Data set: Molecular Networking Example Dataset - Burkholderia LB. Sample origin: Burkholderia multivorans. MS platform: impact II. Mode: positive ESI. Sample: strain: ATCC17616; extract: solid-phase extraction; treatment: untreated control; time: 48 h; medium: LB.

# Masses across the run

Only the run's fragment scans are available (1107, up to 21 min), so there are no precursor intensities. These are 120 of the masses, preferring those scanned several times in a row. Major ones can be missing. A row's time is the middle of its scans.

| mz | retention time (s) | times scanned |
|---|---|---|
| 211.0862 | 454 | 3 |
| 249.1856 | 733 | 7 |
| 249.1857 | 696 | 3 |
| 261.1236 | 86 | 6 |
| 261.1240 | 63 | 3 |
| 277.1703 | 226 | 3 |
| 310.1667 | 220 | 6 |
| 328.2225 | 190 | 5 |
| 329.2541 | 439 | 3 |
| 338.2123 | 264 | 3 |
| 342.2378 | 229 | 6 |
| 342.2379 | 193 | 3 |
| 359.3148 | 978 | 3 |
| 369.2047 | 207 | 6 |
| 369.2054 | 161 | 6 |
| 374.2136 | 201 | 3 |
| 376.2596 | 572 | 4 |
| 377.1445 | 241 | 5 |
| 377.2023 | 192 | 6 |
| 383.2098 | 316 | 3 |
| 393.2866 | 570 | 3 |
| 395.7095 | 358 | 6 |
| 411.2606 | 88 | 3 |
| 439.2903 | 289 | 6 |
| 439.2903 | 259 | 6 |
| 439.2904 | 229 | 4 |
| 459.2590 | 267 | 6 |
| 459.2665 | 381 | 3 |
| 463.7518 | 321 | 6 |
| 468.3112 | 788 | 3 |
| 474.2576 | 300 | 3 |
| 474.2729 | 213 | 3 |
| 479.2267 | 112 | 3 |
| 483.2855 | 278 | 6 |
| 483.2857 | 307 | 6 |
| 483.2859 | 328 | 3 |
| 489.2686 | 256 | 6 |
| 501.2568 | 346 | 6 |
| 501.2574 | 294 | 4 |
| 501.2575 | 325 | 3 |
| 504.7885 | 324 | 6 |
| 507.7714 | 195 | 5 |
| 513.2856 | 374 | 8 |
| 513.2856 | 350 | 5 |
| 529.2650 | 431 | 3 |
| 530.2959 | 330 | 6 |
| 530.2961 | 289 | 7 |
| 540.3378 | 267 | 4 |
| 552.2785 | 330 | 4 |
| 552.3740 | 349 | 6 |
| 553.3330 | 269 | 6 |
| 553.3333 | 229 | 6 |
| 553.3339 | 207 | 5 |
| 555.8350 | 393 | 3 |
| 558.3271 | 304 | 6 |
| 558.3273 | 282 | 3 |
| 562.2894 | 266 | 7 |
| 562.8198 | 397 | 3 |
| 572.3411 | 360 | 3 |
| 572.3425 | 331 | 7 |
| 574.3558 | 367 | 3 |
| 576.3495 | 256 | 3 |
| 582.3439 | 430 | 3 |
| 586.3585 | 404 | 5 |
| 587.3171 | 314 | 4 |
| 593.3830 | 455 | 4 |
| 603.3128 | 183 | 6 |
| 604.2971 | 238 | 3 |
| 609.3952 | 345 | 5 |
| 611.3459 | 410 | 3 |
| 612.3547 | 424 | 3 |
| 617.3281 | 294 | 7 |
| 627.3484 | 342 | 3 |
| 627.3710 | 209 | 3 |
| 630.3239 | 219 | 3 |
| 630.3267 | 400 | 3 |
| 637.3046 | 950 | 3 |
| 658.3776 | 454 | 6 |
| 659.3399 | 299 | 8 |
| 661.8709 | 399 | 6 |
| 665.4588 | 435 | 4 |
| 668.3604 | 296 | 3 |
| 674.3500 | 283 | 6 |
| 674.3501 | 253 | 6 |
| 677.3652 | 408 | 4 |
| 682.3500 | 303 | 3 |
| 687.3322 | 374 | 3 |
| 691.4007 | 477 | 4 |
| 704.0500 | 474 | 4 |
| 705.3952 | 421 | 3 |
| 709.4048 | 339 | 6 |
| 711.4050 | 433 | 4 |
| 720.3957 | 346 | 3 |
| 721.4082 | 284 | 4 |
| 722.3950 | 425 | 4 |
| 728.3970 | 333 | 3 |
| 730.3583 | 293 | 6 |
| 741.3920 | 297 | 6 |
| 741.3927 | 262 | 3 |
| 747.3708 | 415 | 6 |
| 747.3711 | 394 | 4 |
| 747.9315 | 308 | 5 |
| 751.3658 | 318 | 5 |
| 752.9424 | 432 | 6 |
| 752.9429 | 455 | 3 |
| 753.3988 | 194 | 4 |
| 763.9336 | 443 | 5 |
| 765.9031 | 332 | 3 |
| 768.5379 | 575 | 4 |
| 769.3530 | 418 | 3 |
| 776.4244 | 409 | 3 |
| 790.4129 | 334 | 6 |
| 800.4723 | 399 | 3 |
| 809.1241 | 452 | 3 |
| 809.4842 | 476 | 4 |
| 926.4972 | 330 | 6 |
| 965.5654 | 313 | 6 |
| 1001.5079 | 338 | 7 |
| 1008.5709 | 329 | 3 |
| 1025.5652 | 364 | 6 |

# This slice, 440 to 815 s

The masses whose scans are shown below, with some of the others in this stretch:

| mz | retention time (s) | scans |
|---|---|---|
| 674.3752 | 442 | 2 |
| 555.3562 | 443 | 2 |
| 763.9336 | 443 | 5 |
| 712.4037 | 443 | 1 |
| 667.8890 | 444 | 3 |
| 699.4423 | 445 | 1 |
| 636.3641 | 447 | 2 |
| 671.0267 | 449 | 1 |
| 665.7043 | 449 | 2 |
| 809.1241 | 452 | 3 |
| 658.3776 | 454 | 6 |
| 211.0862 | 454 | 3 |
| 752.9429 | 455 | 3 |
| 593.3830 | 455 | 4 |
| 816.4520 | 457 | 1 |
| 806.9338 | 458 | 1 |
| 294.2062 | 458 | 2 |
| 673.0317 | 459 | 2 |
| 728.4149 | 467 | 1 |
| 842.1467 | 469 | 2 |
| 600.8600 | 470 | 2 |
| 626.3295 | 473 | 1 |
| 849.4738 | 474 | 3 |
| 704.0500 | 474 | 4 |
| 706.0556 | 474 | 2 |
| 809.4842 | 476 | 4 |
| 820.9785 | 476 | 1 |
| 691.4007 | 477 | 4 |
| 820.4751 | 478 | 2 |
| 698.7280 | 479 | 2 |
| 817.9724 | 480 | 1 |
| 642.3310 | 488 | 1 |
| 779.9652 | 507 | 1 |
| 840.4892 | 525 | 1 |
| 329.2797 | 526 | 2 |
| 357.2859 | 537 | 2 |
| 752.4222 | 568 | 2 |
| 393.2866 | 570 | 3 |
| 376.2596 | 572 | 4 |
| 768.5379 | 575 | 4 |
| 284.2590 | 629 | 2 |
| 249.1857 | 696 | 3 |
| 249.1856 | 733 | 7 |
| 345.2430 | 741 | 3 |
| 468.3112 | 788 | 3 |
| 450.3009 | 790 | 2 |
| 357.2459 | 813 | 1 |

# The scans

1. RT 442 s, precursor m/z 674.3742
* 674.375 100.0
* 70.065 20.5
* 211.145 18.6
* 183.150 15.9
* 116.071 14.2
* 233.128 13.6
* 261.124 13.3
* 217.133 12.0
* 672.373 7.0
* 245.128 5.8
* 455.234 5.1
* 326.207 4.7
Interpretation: Fragments with one fitting formula: 116.071 C5H10NO2+, 70.065 C4H8N+. Often a marker: 70.065 (proline immonium); isomers are possible.

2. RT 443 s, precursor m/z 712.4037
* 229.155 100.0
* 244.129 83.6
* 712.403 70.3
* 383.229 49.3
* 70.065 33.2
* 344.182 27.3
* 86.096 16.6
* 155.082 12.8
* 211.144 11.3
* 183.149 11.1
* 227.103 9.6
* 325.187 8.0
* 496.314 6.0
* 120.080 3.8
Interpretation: Fragments with one fitting formula: 86.096 C5H12N+, 70.065 C4H8N+. Often a marker: 86.096 (leucine or isoleucine immonium), 70.065 (proline immonium); isomers are possible.

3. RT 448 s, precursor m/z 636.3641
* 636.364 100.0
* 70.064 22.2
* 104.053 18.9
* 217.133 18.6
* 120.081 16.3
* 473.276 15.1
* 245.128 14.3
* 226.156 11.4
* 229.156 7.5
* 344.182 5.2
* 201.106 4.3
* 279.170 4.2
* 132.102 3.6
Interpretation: Fragments with one fitting formula: 120.081 C8H10N+, 70.064 C4H8N+. Often a marker: 120.081 (phenylalanine immonium), 70.064 (proline immonium); isomers are possible.

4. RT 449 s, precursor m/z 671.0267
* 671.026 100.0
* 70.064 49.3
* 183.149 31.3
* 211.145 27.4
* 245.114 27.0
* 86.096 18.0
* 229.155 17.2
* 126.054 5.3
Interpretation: Fragments with one fitting formula: 86.096 C5H12N+, 70.064 C4H8N+. Often a marker: 86.096 (leucine or isoleucine immonium), 70.064 (proline immonium); isomers are possible.

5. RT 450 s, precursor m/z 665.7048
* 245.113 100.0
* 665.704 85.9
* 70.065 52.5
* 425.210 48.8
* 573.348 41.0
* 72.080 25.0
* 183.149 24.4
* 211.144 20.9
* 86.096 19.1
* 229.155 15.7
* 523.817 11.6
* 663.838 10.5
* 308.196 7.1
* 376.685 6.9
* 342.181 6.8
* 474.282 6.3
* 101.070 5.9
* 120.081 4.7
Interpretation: Fragments with one fitting formula: 101.070 C4H9N2O+, 86.096 C5H12N+, 72.080 C4H10N+, 70.065 C4H8N+. Often a marker: 86.096 (leucine or isoleucine immonium), 70.065 (proline immonium); isomers are possible.

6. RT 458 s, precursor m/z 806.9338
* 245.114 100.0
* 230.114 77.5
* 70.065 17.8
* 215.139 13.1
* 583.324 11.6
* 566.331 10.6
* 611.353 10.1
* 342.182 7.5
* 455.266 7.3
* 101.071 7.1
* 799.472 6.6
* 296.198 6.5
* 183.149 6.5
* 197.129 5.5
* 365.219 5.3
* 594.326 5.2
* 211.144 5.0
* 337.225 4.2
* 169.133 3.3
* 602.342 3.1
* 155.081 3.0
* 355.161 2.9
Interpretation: Fragments with one fitting formula: 101.071 C4H9N2O+, 70.065 C4H8N+. Often a marker: 70.065 (proline immonium); isomers are possible.

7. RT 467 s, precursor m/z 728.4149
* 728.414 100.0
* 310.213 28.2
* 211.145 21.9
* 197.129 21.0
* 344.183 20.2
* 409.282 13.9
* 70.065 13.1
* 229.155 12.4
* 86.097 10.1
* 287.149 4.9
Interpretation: Fragments with one fitting formula: 86.097 C5H12N+, 70.065 C4H8N+. Often a marker: 86.097 (leucine or isoleucine immonium), 70.065 (proline immonium); isomers are possible.

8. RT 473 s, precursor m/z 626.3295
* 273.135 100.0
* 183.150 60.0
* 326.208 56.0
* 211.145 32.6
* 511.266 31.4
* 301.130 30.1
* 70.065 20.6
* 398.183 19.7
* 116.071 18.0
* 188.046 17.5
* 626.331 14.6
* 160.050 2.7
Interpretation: Likely formula C31H43N7O7 ([M+H]+, ion C31H44N7O7+). Confidence 0.74.
Annotated peaks: 70.065 C4H8N+ | 116.071 C5H10NO2+ | 188.046 C9H6N3O2+ | 211.145 C11H19N2O2+ | 273.135 C14H17N4O2+ | 398.183 C20H24N5O4+ | 626.331 C31H44N7O7+ (precursor)

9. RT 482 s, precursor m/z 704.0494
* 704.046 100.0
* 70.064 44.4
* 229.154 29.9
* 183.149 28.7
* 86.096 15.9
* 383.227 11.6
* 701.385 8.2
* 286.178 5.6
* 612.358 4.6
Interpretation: Fragments with one fitting formula: 86.096 C5H12N+, 70.064 C4H8N+. Often a marker: 86.096 (leucine or isoleucine immonium), 70.064 (proline immonium); isomers are possible.

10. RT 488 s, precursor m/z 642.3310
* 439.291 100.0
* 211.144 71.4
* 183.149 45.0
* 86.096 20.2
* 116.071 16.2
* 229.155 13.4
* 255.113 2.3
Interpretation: Fragments with one fitting formula: 116.071 C5H10NO2+, 86.096 C5H12N+. Often a marker: 86.096 (leucine or isoleucine immonium); isomers are possible.

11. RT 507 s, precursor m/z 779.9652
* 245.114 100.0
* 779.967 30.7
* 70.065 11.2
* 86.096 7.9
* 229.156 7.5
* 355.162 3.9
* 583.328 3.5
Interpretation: Fragments with one fitting formula: 86.096 C5H12N+, 70.065 C4H8N+.

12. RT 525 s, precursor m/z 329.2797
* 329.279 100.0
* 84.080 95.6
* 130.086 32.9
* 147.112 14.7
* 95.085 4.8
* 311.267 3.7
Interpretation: [M+H]+ of C18H36N2O3; a weak lead is Lauroyl Lysine, CCCCCCCCCCCC(=O)NCCCCC(N)C(=O)O or something close to it. Confidence 0.64. Likely class: Carboxylic acids and derivatives.
Annotated peaks: 84.080 C5H10N+ | 95.085 C7H11+ | 130.086 C6H12NO2+ | 147.112 C6H15N2O2+ | 329.279 C18H37N2O3+ (precursor)

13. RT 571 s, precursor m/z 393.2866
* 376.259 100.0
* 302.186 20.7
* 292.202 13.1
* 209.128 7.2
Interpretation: [M+NH4]+ of C21H33N3O3; best candidate, uncertain: CC(C)(C)C(=O)Nc1cc(NC(=O)C(C)(C)C)cc(NC(=O)C(C)(C)C)c1. Confidence 0.65. Likely class: Benzene and substituted derivatives.
Annotated peaks: 209.128 C11H17N2O2+ | 292.202 C16H26N3O2+ | 376.259 C21H34N3O3+ (loss of NH3)
Candidates for C21H33N3O3 [M+NH4]+, with the chance of each: CC(C)(C)C(=O)Nc1cc(NC(=O)C(C)(C)C)cc(NC(=O)C(C)(C)C)c1: 0.65 | N-[3,5-bis(2-methylbutanoylamino)phenyl]-2-methylbutanamide, CCC(C)C(=O)Nc1cc(NC(=O)C(C)CC)cc(NC(=O)C(C)CC)c1: 0.05 | something else: 0.30

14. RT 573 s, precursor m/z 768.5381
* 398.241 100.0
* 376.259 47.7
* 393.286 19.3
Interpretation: Elutes with scan 13, and together they fit one molecule, C21H33N3O3, as [M+NH4]+ there and [2M+NH4]+ here. [2M+NH4]+ of C21H33N3O3; best candidate, uncertain: CC(C)(C)C(=O)Nc1cc(NC(=O)C(C)(C)C)cc(NC(=O)C(C)(C)C)c1. Another ion of the same compound would help confirm this. Confidence 0.53.
Annotated peaks: 376.259 C21H34N3O3+ | 393.286 C21H37N4O3+

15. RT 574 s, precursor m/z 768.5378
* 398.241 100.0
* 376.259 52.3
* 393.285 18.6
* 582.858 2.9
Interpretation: Comes out with scan 13, and the two masses fit one molecule, C21H33N3O3, as [M+NH4]+ there and [2M+NH4]+ here. The ion is then C42H70N7O6+.
Annotated peaks: 376.259 C21H34N3O3+ | 393.285 C21H37N4O3+

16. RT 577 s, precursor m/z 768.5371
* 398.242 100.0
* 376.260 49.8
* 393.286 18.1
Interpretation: Elutes with scan 13, and the two masses fit one molecule, C21H33N3O3, as [M+NH4]+ there and [2M+NH4]+ here. [2M+NH4]+ of C21H33N3O3; best candidate, uncertain: CC(C)(C)C(=O)Nc1cc(NC(=O)C(C)(C)C)cc(NC(=O)C(C)(C)C)c1. Another ion of the same compound would help confirm this. Confidence 0.56.

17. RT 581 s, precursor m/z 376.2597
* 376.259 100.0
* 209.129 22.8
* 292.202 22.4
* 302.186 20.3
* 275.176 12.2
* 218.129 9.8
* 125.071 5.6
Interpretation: Comes out with scan 13, and together they fit one molecule, C21H33N3O3, as [M+NH4]+ there and [M+H]+ here. [M+H]+ of C21H33N3O3; best candidate, uncertain: CC(C)(C)C(=O)Nc1cc(NC(=O)C(C)(C)C)cc(NC(=O)C(C)(C)C)c1. Confidence 0.68. Likely class: Benzene and substituted derivatives.
Annotated peaks: 125.071 C6H9N2O+ | 209.129 C11H17N2O2+ | 218.129 C12H16N3O+ | 275.176 C16H23N2O2+ | 292.202 C16H26N3O2+ (loss of C5H8O) | 302.186 C17H24N3O2+ (loss of C4H10O) | 376.259 C21H34N3O3+ (precursor)
Candidates for C21H33N3O3 [M+H]+, with the chance of each: CC(C)(C)C(=O)Nc1cc(NC(=O)C(C)(C)C)cc(NC(=O)C(C)(C)C)c1: 0.68 | something else: 0.32

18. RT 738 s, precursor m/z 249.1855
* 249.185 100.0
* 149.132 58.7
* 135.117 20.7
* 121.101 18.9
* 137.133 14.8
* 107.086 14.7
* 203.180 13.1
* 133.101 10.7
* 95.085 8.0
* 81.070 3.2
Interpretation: Likely formula C16H24O2 ([M+H]+, ion C16H25O2+). Confidence 0.81.
Annotated peaks: 81.070 C6H9+ | 95.085 C7H11+ | 107.086 C8H11+ | 121.101 C9H13+ | 133.101 C10H13+ | 135.117 C10H15+ | 137.133 C10H17+ | 149.132 C11H17+ | 203.180 C15H23+ (loss of CH2O2) | 249.185 C16H25O2+ (precursor)

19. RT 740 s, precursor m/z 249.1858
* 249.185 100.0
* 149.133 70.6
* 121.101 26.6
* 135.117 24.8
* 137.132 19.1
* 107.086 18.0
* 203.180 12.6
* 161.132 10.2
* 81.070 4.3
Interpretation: Likely formula C16H24O2 ([M+H]+, ion C16H25O2+). Confidence 0.81.
Annotated peaks: 81.070 C6H9+ | 107.086 C8H11+ | 121.101 C9H13+ | 135.117 C10H15+ | 137.132 C10H17+ | 149.133 C11H17+ | 161.132 C12H17+ (loss of C4H8O2) | 203.180 C15H23+ (loss of CH2O2) | 249.185 C16H25O2+ (precursor)

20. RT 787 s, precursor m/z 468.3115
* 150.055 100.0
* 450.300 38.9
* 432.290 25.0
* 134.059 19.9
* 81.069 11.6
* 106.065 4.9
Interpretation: Likely formula C29H41NO4 ([M+H]+, ion C29H42NO4+). Confidence 0.87.
Annotated peaks: 81.069 C6H9+ | 106.065 C7H8N+ | 134.059 C8H8NO+ | 150.055 C8H8NO2+ | 432.290 C29H38NO2+ (loss of 2 H2O) | 450.300 C29H40NO3+ (loss of H2O)
Candidates for C29H41NO4 [M+H]+, with the chance of each: Xanthomonic acid, CC(=CCCC(C)=CCc1cc(C(=O)O)ccc1N)CCC=C(C)CCC=C(C)CCC(=O)O: 0.48 | something else: 0.52

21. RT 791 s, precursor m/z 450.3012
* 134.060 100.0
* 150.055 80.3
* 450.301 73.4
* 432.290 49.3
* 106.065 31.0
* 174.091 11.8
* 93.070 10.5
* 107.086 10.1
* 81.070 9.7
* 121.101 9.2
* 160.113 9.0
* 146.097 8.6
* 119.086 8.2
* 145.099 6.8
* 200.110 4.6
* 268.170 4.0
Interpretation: Comes out with scan 20, and the two masses fit one molecule, C29H41NO4, as [M+H]+ there and [M+H-H2O]+ here. The ion is then C29H40NO3+.
Annotated peaks: 81.070 C6H9+ | 93.070 C7H9+ | 106.065 C7H8N+ | 107.086 C8H11+ | 119.086 C9H11+ | 121.101 C9H13+ | 134.060 C8H8NO+ | 146.097 C10H12N+ | 150.055 C8H8NO2+ | 160.113 C11H14N+ | 174.091 C11H12NO+ | 268.170 C18H22NO+ | 432.290 C29H38NO2+ (loss of H2O) | 450.301 C29H40NO3+ (precursor)

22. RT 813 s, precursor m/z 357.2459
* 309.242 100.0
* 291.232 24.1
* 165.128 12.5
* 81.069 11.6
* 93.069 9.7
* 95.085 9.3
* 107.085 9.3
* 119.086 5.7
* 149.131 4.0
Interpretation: Losses from the precursor: CH4S to 309.242. Fragments with one fitting formula: 165.128 C11H17O+, 119.086 C9H11+, 107.085 C8H11+, 95.085 C7H11+, 93.069 C7H9+. Formula candidates: C20H37O3S+, score 0.50.

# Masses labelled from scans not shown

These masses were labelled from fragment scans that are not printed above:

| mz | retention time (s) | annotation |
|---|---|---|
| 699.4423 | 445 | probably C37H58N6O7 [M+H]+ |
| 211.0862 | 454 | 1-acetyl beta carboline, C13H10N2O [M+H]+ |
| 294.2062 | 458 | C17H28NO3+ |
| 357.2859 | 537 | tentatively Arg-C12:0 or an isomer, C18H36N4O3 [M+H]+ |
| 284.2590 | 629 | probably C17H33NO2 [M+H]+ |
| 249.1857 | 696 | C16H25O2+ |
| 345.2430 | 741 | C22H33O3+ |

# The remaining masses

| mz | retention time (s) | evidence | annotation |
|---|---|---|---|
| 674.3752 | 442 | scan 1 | not assigned |
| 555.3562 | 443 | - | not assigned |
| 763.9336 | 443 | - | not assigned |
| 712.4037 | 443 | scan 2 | not assigned |
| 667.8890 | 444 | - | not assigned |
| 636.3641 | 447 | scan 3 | not assigned |
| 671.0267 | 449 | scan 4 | not assigned |
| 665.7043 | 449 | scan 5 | not assigned |
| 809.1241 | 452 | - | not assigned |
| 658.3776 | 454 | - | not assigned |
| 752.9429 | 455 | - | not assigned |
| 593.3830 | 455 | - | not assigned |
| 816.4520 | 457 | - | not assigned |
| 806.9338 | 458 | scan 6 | not assigned |
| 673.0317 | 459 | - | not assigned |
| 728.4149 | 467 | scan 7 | not assigned |
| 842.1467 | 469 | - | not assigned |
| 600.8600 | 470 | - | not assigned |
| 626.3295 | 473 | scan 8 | probably C31H43N7O7 [M+H]+ |
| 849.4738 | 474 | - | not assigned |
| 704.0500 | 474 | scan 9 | not assigned |
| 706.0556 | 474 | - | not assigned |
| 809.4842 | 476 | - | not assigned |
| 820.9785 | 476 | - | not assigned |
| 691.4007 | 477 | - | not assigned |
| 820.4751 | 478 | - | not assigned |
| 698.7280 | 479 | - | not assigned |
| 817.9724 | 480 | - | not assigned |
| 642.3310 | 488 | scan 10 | not assigned |
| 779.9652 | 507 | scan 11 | not assigned |
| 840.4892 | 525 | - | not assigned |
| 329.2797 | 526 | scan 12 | tentatively Lauroyl Lysine or an isomer, C18H36N2O3 [M+H]+ |
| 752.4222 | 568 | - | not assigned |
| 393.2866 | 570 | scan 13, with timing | probably [M+NH4]+ of the molecule that gives 376.2596 (C21H33N3O3), usually a lab contaminant |
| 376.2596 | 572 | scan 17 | tentatively CC(C)(C)C(=O)Nc1cc(NC(=O)C(C)(C)C)cc(NC(=O)C(C)(C)C)c1, C21H33N3O3 [M+H]+, usually a lab contaminant |
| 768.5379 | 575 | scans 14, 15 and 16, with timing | probably [2M+NH4]+ of the molecule that gives 376.2596 (C21H33N3O3), usually a lab contaminant |
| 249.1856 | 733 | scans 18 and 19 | probably C16H24O2 [M+H]+ |
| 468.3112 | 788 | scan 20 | probably C29H41NO4 [M+H]+ |
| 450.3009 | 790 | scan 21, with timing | probably [M+H-H2O]+ of the molecule that gives 468.3112 (C29H41NO4) |
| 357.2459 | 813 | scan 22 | not assigned |

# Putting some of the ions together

- At 572 s, 3 masses probably come from one molecule, tentatively CC(C)(C)C(=O)Nc1cc(NC(=O)C(C)(C)C)cc(NC(=O)C(C)(C)C)c1 (C21H33N3O3), usually a lab contaminant: 376.2596 [M+H]+, 393.2866 [M+NH4]+ and 768.5379 [2M+NH4]+.
- At 788 s, 2 masses probably come from one molecule, C29H41NO4: 468.3112 [M+H]+ and 450.3009 [M+H-H2O]+.